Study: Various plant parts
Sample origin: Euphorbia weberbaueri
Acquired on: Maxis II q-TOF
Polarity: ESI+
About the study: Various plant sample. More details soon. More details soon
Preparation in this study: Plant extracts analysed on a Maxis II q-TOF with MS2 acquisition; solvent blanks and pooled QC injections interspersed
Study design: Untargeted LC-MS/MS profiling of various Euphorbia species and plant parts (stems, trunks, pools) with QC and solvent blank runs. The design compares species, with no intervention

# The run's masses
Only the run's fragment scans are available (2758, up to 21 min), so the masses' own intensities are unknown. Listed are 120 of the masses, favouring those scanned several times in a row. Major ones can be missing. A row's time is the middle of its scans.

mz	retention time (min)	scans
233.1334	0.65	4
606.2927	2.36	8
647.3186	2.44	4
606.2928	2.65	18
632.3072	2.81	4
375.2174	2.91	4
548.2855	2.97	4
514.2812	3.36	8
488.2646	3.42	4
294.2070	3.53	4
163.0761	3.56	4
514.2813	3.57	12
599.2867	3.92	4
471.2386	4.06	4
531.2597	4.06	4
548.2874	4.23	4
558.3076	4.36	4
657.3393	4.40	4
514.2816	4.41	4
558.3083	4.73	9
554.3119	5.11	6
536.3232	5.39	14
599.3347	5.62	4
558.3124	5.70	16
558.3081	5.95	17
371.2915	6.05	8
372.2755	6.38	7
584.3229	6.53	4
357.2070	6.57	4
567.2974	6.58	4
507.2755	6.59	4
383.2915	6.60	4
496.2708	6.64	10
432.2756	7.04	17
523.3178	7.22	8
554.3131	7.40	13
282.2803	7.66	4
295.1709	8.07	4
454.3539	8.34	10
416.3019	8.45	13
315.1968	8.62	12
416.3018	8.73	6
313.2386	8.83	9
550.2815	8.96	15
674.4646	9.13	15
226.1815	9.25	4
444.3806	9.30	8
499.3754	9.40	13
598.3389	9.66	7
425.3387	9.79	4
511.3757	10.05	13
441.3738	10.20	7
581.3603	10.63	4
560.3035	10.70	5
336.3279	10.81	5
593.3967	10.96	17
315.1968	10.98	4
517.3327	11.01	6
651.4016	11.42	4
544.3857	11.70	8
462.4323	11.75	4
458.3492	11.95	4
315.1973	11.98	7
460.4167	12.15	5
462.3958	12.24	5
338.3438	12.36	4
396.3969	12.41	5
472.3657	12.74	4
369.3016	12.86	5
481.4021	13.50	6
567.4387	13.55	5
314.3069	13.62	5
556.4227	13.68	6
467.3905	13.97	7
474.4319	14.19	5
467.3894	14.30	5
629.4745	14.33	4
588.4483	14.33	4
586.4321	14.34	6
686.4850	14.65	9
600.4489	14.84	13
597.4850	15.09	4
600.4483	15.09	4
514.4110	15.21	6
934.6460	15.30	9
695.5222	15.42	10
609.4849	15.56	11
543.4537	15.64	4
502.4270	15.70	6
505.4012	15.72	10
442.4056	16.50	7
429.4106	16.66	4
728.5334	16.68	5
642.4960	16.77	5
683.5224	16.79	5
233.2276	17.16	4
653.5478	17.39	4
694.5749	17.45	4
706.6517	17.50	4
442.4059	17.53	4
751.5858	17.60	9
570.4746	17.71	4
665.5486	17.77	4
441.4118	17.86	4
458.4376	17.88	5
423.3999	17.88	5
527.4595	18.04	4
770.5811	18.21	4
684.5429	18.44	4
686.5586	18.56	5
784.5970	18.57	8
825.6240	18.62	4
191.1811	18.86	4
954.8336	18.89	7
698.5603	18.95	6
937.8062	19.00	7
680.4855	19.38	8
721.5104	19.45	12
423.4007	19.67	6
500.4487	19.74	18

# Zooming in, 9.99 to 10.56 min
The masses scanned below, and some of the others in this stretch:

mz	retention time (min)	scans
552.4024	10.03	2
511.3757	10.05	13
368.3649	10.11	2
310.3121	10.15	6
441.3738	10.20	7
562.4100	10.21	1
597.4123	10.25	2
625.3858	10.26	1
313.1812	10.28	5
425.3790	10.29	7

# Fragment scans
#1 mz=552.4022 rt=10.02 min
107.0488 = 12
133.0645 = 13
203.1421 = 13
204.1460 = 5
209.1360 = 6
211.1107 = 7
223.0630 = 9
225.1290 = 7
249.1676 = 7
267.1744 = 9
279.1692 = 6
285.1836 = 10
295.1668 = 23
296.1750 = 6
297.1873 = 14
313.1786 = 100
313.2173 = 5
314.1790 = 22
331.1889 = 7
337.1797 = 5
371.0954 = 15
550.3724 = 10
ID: Ion formula C30H54N3O6+; adduct and structure open. This ion alone may not settle the call. Confidence 0.90.
Annotated peaks: 107.0488 C7H7O+; 133.0645 C9H9O+; 203.1421 C14H19O+; 211.1107 C15H15O+; 225.1290 C16H17O+; 249.1676 C12H25O5+; 267.1744 C19H23O+; 279.1692 C15H23N2O3+; 296.1750 C18H22N3O+; 297.1873 C20H25O2+; 313.1786 C15H25N2O5+; 331.1889 C15H27N2O6+

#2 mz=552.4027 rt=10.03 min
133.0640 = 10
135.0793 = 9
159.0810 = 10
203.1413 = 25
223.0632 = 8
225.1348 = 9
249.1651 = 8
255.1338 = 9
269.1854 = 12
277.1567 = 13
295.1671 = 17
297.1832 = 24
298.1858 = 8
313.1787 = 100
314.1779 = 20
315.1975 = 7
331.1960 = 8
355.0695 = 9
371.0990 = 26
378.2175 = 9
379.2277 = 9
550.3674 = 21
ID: Best ion formula, uncertain: C30H54N3O6+. This ion alone may not settle the call. Confidence 0.90.
Annotated peaks: 133.0640 C9H9O+; 135.0793 C9H11O+; 159.0810 C11H11O+; 249.1651 C19H21+; 255.1338 C12H19N2O4+; 269.1854 C14H25N2O3+; 313.1787 C15H25N2O5+

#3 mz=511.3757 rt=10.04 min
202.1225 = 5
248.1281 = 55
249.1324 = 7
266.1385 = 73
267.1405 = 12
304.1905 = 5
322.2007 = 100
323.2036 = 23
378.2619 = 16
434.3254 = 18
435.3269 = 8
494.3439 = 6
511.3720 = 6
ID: Ion C28H51N2O6+, likely [M+NH4]+ of C28H47NO6; structure open. Confidence 0.89.
Annotated peaks: 202.1225 C13H16NO+; 248.1281 C14H18NO3+; 266.1385 C14H20NO4+; 322.2007 C18H28NO4+; 378.2619 C22H36NO4+; 434.3254 C26H44NO4+; 494.3439 C28H48NO6+; 511.3720 C28H51N2O6+ (precursor)

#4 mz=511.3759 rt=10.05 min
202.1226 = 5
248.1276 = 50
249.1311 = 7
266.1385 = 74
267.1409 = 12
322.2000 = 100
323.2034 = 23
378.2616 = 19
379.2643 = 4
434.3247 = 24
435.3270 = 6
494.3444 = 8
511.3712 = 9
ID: Ion C28H51N2O6+, likely [M+NH4]+ of C28H47NO6; structure open. Confidence 0.89.
Annotated peaks: 202.1226 C13H16NO+; 248.1276 C14H18NO3+; 266.1385 C14H20NO4+; 322.2000 C18H28NO4+; 378.2616 C22H36NO4+; 434.3247 C26H44NO4+; 494.3444 C28H48NO6+; 511.3712 C28H51N2O6+ (precursor)

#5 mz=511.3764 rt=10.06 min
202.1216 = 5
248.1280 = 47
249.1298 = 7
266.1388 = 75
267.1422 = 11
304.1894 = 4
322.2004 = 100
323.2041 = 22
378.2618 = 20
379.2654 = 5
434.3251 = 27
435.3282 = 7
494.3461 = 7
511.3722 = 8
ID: Ion C28H51N2O6+, likely [M+NH4]+ of C28H47NO6; structure open. Confidence 0.89.
Annotated peaks: 202.1216 C13H16NO+; 248.1280 C14H18NO3+; 266.1388 C14H20NO4+; 322.2004 C18H28NO4+; 378.2618 C22H36NO4+; 434.3251 C26H44NO4+; 494.3461 C28H48NO6+; 511.3722 C28H51N2O6+ (precursor)

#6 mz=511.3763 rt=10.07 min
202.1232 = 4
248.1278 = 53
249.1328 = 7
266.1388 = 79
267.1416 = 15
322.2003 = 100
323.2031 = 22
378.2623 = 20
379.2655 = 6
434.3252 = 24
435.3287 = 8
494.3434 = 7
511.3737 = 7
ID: Ion C28H51N2O6+, likely [M+NH4]+ of C28H47NO6; structure open. Confidence 0.89.
Annotated peaks: 202.1232 C13H16NO+; 248.1278 C14H18NO3+; 266.1388 C14H20NO4+; 322.2003 C18H28NO4+; 378.2623 C22H36NO4+; 434.3252 C26H44NO4+; 494.3434 C28H48NO6+; 511.3737 C28H51N2O6+ (precursor)

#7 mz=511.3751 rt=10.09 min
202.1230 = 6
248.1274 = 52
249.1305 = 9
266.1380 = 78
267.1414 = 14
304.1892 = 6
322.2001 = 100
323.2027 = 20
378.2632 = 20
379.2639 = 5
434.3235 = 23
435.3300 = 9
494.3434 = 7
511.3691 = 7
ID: Ion C28H51N2O6+, likely [M+NH4]+ of C28H47NO6; structure open. Confidence 0.89.
Annotated peaks: 202.1230 C13H16NO+; 248.1274 C14H18NO3+; 266.1380 C14H20NO4+; 322.2001 C18H28NO4+; 378.2632 C22H36NO4+; 434.3235 C26H44NO4+; 494.3434 C28H48NO6+; 511.3691 C28H51N2O6+ (precursor)

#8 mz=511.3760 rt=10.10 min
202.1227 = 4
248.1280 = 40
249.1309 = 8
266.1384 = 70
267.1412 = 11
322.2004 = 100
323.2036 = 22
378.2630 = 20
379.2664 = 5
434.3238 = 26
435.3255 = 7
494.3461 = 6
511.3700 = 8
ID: Ion C28H51N2O6+, likely [M+NH4]+ of C28H47NO6; structure open. Confidence 0.89.
Annotated peaks: 202.1227 C13H16NO+; 248.1280 C14H18NO3+; 266.1384 C14H20NO4+; 322.2004 C18H28NO4+; 378.2630 C22H36NO4+; 434.3238 C26H44NO4+; 494.3461 C28H48NO6+; 511.3700 C28H51N2O6+ (precursor)

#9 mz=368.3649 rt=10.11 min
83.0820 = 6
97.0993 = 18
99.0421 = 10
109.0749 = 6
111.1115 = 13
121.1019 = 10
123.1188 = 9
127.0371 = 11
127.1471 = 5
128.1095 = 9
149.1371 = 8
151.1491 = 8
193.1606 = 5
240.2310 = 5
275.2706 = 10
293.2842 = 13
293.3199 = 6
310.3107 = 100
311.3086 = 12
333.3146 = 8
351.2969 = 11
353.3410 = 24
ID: Small ions: 151.1491 C11H19+, 127.1471 C9H19+, 121.1019 C9H13+, 97.0993 C7H13+. Ranked ion formulas (unconfirmed): C22H46N3O+ 0.14. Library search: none.

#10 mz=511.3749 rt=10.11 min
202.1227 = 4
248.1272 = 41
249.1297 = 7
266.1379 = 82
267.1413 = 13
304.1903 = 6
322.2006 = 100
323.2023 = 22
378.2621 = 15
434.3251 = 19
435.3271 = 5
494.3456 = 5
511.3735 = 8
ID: Ion C28H51N2O6+, likely [M+NH4]+ of C28H47NO6; structure open. Confidence 0.89.
Annotated peaks: 202.1227 C13H16NO+; 248.1272 C14H18NO3+; 266.1379 C14H20NO4+; 322.2006 C18H28NO4+; 378.2621 C22H36NO4+; 434.3251 C26H44NO4+; 494.3456 C28H48NO6+; 511.3735 C28H51N2O6+ (precursor)

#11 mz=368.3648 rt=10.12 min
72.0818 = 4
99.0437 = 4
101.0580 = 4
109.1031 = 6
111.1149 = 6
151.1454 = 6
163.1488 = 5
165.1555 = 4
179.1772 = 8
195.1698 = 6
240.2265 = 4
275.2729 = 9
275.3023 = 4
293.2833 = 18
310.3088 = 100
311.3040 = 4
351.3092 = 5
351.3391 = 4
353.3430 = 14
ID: Ranked ion formulas (unconfirmed): C22H46N3O+ 0.51. Top candidate: [M+H]+ of C22H45N3O. If C22H46N3O+: assigned ions: 351.3391 C22H43N2O+, 311.3040 C19H39N2O+, 310.3088 C20H40NO+, 293.2833 C20H37O+, 275.2729 C20H35+, 179.1772 C13H23+, 163.1488 C12H19+, 111.1149 C8H15+, 72.0818 C4H10N+. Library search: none.

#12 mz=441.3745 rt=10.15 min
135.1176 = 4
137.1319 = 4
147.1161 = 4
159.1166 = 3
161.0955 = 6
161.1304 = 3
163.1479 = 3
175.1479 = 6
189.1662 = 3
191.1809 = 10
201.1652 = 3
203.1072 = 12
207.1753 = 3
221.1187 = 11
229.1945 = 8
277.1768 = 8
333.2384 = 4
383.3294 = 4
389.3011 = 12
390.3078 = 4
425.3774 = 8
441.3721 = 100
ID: Ion formula C30H49O2+; adduct and structure open. Confidence 0.99.
Annotated peaks: 135.1176 C10H15+; 137.1319 C10H17+; 147.1161 C11H15+; 159.1166 C12H15+; 161.0955 C11H13O+; 161.1304 C12H17+; 163.1479 C12H19+; 175.1479 C13H19+; 191.1809 C14H23+; 201.1652 C15H21+; 203.1072 C13H15O2+; 207.1753 C14H23O+; 229.1945 C17H25+; 383.3294 C27H43O+; 441.3721 C30H49O2+ (precursor)
Candidates for C30H48O2 [M+H]+, with the chance of each: Soyaspongenol C, CC1(C)C=CC2(C)CCC3(C)C(=CCC4C5(C)CCC(O)C(C)(CO)C5CCC43C)C2C1 (0.10); none of these (0.90)

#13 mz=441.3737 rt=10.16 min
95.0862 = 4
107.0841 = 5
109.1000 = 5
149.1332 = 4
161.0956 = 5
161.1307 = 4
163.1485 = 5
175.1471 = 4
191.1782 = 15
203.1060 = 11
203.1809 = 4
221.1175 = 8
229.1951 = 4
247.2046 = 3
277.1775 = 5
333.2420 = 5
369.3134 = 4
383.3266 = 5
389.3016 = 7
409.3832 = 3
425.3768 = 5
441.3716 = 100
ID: Ion formula C30H49O2+; adduct and structure open. Confidence 0.99.
Annotated peaks: 95.0862 C7H11+; 107.0841 C8H11+; 109.1000 C8H13+; 149.1332 C11H17+; 161.0956 C11H13O+; 161.1307 C12H17+; 163.1485 C12H19+; 175.1471 C13H19+; 191.1782 C14H23+; 203.1060 C13H15O2+; 203.1809 C15H23+; 229.1951 C17H25+; 247.2046 C17H27O+; 369.3134 C26H41O+; 383.3266 C27H43O+; 441.3716 C30H49O2+ (precursor)
Candidates for C30H48O2 [M+H]+, with the chance of each: Soyaspongenol C, CC1(C)C=CC2(C)CCC3(C)C(=CCC4C5(C)CCC(O)C(C)(CO)C5CCC43C)C2C1 (0.10); none of these (0.90)

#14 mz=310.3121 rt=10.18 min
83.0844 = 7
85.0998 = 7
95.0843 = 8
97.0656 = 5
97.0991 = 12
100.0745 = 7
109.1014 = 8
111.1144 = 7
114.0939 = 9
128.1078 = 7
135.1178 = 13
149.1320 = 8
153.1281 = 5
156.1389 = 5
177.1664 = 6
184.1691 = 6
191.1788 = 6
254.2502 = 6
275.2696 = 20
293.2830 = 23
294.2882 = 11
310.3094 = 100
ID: Ion formula C20H40NO+; adduct and structure open. Confidence 0.90.
Annotated peaks: 83.0844 C6H11+; 85.0998 C6H13+; 95.0843 C7H11+; 97.0656 C6H9O+; 97.0991 C7H13+; 100.0745 C5H10NO+; 109.1014 C8H13+; 128.1078 C7H14NO+; 135.1178 C10H15+; 149.1320 C11H17+; 153.1281 C10H17O+; 156.1389 C9H18NO+; 184.1691 C11H22NO+; 254.2502 C16H32NO+; 275.2696 C20H35+; 293.2830 C20H37O+; 310.3094 C20H40NO+ (precursor)

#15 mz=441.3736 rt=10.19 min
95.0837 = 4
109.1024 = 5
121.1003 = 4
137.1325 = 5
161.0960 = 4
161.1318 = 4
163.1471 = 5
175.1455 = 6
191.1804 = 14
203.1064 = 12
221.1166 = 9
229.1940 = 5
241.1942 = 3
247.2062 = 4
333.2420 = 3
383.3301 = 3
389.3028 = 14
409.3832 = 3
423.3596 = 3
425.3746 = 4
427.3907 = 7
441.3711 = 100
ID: Ion formula C30H49O2+; adduct and structure open. Confidence 0.99.
Annotated peaks: 95.0837 C7H11+; 109.1024 C8H13+; 121.1003 C9H13+; 137.1325 C10H17+; 161.0960 C11H13O+; 161.1318 C12H17+; 163.1471 C12H19+; 191.1804 C14H23+; 203.1064 C13H15O2+; 229.1940 C17H25+; 241.1942 C18H25+; 247.2062 C17H27O+; 383.3301 C27H43O+; 423.3596 C30H47O+; 441.3711 C30H49O2+ (precursor)
Candidates for C30H48O2 [M+H]+, with the chance of each: Soyaspongenol C, CC1(C)C=CC2(C)CCC3(C)C(=CCC4C5(C)CCC(O)C(C)(CO)C5CCC43C)C2C1 (0.10); none of these (0.90)

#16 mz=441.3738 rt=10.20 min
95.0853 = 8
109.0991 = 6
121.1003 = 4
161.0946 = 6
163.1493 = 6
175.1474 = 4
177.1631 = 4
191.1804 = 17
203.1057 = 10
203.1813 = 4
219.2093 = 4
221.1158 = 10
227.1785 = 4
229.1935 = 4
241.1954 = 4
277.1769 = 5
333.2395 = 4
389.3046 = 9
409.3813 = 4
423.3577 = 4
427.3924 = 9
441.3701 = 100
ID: Ion formula C30H49O2+; adduct and structure open. Confidence 0.99.
Annotated peaks: 95.0853 C7H11+; 109.0991 C8H13+; 121.1003 C9H13+; 161.0946 C11H13O+; 163.1493 C12H19+; 175.1474 C13H19+; 177.1631 C13H21+; 191.1804 C14H23+; 203.1057 C13H15O2+; 203.1813 C15H23+; 219.2093 C16H27+; 227.1785 C17H23+; 229.1935 C17H25+; 241.1954 C18H25+; 423.3577 C30H47O+; 441.3701 C30H49O2+ (precursor)
Candidates for C30H48O2 [M+H]+, with the chance of each: Soyaspongenol C, CC1(C)C=CC2(C)CCC3(C)C(=CCC4C5(C)CCC(O)C(C)(CO)C5CCC43C)C2C1 (0.10); none of these (0.90)

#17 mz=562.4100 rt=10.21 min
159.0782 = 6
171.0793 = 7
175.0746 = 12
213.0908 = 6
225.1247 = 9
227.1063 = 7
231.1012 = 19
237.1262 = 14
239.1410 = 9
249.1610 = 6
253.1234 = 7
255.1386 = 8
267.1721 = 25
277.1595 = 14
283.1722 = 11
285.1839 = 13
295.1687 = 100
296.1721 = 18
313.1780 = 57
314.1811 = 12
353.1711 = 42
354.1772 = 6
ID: Ion C33H56NO6+, likely [M+NH4]+ of C33H52O6; structure open. Confidence 0.77.
Annotated peaks: 159.0782 C11H11O+; 171.0793 C12H11O+; 175.0746 C11H11O2+; 213.0908 C14H13O2+; 225.1247 C16H17O+; 227.1063 C15H15O2+; 231.1012 C14H15O3+; 237.1262 C17H17O+; 239.1410 C17H19O+; 249.1610 C19H21+; 253.1234 C17H17O2+; 255.1386 C17H19O2+; 267.1721 C19H23O+; 277.1595 C20H21O+; 285.1839 C19H25O2+; 295.1687 C20H23O2+

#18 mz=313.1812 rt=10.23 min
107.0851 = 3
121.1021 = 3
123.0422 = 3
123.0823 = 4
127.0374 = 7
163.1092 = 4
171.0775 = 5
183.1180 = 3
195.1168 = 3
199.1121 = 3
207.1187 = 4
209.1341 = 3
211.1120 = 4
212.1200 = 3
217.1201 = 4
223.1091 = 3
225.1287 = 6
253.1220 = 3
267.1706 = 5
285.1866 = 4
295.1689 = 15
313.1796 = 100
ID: Best ion formula, uncertain: C20H25O3+. Confidence 0.90.
Annotated peaks: 107.0851 C8H11+; 121.1021 C9H13+; 123.0422 C7H7O2+; 127.0374 C6H7O3+; 183.1180 C14H15+; 195.1168 C15H15+; 199.1121 C14H15O+; 207.1187 C16H15+; 209.1341 C16H17+; 211.1120 C15H15O+; 217.1201 C14H17O2+; 223.1091 C16H15O+; 225.1287 C16H17O+; 253.1220 C17H17O2+; 285.1866 C19H25O2+; 295.1689 C20H23O2+; 313.1796 C20H25O3+ (precursor)

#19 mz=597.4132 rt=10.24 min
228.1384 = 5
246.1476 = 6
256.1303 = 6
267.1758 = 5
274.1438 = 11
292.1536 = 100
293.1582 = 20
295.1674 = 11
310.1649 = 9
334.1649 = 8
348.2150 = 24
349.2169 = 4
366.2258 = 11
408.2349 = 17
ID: Precursor ion composition C28H53N8O6+; no structure assigned.
Annotated peaks: 334.1649 C18H24NO5+

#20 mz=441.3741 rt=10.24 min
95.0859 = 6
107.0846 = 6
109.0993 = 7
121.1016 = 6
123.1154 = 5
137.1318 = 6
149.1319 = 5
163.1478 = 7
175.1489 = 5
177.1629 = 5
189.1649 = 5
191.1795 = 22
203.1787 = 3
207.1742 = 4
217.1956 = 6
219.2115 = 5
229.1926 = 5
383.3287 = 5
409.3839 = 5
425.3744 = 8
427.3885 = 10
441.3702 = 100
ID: Ion formula C30H49O2+; adduct and structure open. Confidence 0.99.
Annotated peaks: 95.0859 C7H11+; 107.0846 C8H11+; 109.0993 C8H13+; 121.1016 C9H13+; 123.1154 C9H15+; 137.1318 C10H17+; 149.1319 C11H17+; 163.1478 C12H19+; 175.1489 C13H19+; 177.1629 C13H21+; 189.1649 C14H21+; 191.1795 C14H23+; 203.1787 C15H23+; 207.1742 C14H23O+; 217.1956 C16H25+; 219.2115 C16H27+; 229.1926 C17H25+; 383.3287 C27H43O+; 441.3702 C30H49O2+ (precursor)

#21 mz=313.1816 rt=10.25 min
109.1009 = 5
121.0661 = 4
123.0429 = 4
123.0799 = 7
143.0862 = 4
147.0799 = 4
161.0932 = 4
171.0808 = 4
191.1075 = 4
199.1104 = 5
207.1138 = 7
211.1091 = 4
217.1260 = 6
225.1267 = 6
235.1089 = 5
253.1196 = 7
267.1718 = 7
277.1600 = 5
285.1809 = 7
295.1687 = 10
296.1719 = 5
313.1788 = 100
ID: Best ion formula, uncertain: C20H25O3+. Confidence 0.84.
Annotated peaks: 109.1009 C8H13+; 121.0661 C8H9O+; 123.0429 C7H7O2+; 123.0799 C8H11O+; 143.0862 C11H11+; 147.0799 C10H11O+; 171.0808 C12H11O+; 191.1075 C12H15O2+; 199.1104 C14H15O+; 211.1091 C15H15O+; 225.1267 C16H17O+; 235.1089 C17H15O+; 253.1196 C17H17O2+; 267.1718 C19H23O+; 277.1600 C20H21O+; 295.1687 C20H23O2+; 313.1788 C20H25O3+ (precursor)

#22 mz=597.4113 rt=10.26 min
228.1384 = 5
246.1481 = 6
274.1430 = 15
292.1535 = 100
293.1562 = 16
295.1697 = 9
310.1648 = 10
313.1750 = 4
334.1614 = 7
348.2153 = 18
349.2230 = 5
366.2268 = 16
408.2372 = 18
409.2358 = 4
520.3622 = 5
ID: Precursor ion composition C30H58N2NaO8+; no structure assigned.
Annotated peaks: 228.1384 C15H18NO+; 348.2153 C18H31NNaO4+; 349.2230 C17H33O7+; 366.2268 C18H33NNaO5+; 408.2372 C20H35NNaO6+

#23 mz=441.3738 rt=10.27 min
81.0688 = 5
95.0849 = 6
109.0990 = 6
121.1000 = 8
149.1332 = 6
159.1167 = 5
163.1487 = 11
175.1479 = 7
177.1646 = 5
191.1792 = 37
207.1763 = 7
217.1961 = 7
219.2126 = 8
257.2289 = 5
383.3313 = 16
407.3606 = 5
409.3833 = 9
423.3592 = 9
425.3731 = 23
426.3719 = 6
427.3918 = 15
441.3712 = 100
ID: Ion formula C30H49O2+; adduct and structure open. Confidence 0.99.
Annotated peaks: 81.0688 C6H9+; 95.0849 C7H11+; 121.1000 C9H13+; 149.1332 C11H17+; 159.1167 C12H15+; 163.1487 C12H19+; 175.1479 C13H19+; 177.1646 C13H21+; 191.1792 C14H23+; 207.1763 C14H23O+; 217.1961 C16H25+; 219.2126 C16H27+; 257.2289 C19H29+; 383.3313 C27H43O+; 423.3592 C30H47O+; 441.3712 C30H49O2+ (precursor)

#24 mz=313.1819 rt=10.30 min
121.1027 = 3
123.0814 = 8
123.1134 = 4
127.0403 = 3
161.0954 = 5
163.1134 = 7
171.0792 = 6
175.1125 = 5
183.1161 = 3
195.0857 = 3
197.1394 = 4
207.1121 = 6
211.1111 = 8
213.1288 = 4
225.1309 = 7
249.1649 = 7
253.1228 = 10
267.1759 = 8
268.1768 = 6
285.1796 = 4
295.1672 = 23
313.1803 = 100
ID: Best ion formula, uncertain: C20H25O3+. Confidence 0.84.
Annotated peaks: 121.1027 C9H13+; 123.0814 C8H11O+; 127.0403 C6H7O3+; 161.0954 C11H13O+; 171.0792 C12H11O+; 175.1125 C12H15O+; 183.1161 C14H15+; 211.1111 C15H15O+; 213.1288 C15H17O+; 249.1649 C19H21+; 253.1228 C17H17O2+; 267.1759 C19H23O+; 295.1672 C20H23O2+; 313.1803 C20H25O3+ (precursor)

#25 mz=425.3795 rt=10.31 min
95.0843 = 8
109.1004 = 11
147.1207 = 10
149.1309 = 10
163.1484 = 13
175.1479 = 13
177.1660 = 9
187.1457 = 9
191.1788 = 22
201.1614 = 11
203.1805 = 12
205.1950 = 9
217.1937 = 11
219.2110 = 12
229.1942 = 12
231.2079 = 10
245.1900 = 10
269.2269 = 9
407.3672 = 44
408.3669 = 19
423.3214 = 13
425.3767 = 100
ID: Ion formula C30H49O+; adduct and structure open. Confidence 1.00.
Annotated peaks: 95.0843 C7H11+; 109.1004 C8H13+; 149.1309 C11H17+; 163.1484 C12H19+; 175.1479 C13H19+; 187.1457 C14H19+; 191.1788 C14H23+; 201.1614 C15H21+; 203.1805 C15H23+; 205.1950 C15H25+; 217.1937 C16H25+; 219.2110 C16H27+; 229.1942 C17H25+; 231.2079 C17H27+; 245.1900 C17H25O+; 269.2269 C20H29+; 407.3672 C30H47+

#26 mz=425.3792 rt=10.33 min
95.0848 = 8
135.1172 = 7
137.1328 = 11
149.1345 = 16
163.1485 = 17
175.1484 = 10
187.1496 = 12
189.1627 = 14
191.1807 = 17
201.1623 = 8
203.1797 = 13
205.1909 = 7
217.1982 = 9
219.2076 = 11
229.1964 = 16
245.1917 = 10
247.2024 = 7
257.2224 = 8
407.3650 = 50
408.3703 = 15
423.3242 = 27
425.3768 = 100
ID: Ion formula C30H49O+; adduct and structure open. Confidence 1.00.
Annotated peaks: 95.0848 C7H11+; 135.1172 C10H15+; 137.1328 C10H17+; 163.1485 C12H19+; 175.1484 C13H19+; 187.1496 C14H19+; 189.1627 C14H21+; 191.1807 C14H23+; 201.1623 C15H21+; 203.1797 C15H23+; 229.1964 C17H25+; 245.1917 C17H25O+; 247.2024 C17H27O+; 407.3650 C30H47+; 425.3768 C30H49O+ (precursor)

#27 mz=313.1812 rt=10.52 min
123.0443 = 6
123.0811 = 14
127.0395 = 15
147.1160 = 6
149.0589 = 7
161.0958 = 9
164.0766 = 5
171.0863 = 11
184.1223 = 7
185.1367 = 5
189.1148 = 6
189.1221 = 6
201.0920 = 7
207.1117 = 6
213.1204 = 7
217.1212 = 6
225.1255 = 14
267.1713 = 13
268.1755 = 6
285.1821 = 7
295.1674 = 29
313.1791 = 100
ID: Ion formula C20H25O3+; adduct and structure open. Confidence 0.91.
Annotated peaks: 123.0443 C7H7O2+; 123.0811 C8H11O+; 127.0395 C6H7O3+; 147.1160 C11H15+; 149.0589 C9H9O2+; 161.0958 C11H13O+; 201.0920 C13H13O2+; 217.1212 C14H17O2+; 225.1255 C16H17O+; 267.1713 C19H23O+; 285.1821 C19H25O2+; 295.1674 C20H23O2+; 313.1791 C20H25O3+ (precursor)

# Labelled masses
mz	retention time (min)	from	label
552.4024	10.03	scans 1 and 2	probably C30H54N3O6+
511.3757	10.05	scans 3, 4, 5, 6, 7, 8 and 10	probably C28H47NO6 [M+NH4]+
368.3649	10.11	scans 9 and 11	unlabelled
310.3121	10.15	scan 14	C20H40NO+
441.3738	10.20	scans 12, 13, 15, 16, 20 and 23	C30H49O2+
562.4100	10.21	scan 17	probably C33H52O6 [M+NH4]+
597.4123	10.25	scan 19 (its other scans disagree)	C28H53N8O6+
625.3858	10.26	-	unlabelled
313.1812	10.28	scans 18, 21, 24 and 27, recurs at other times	tentatively C20H25O3+ (perhaps background, or a peak's tail)
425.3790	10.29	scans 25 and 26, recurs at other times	C30H49O+ (perhaps background, or a peak's tail)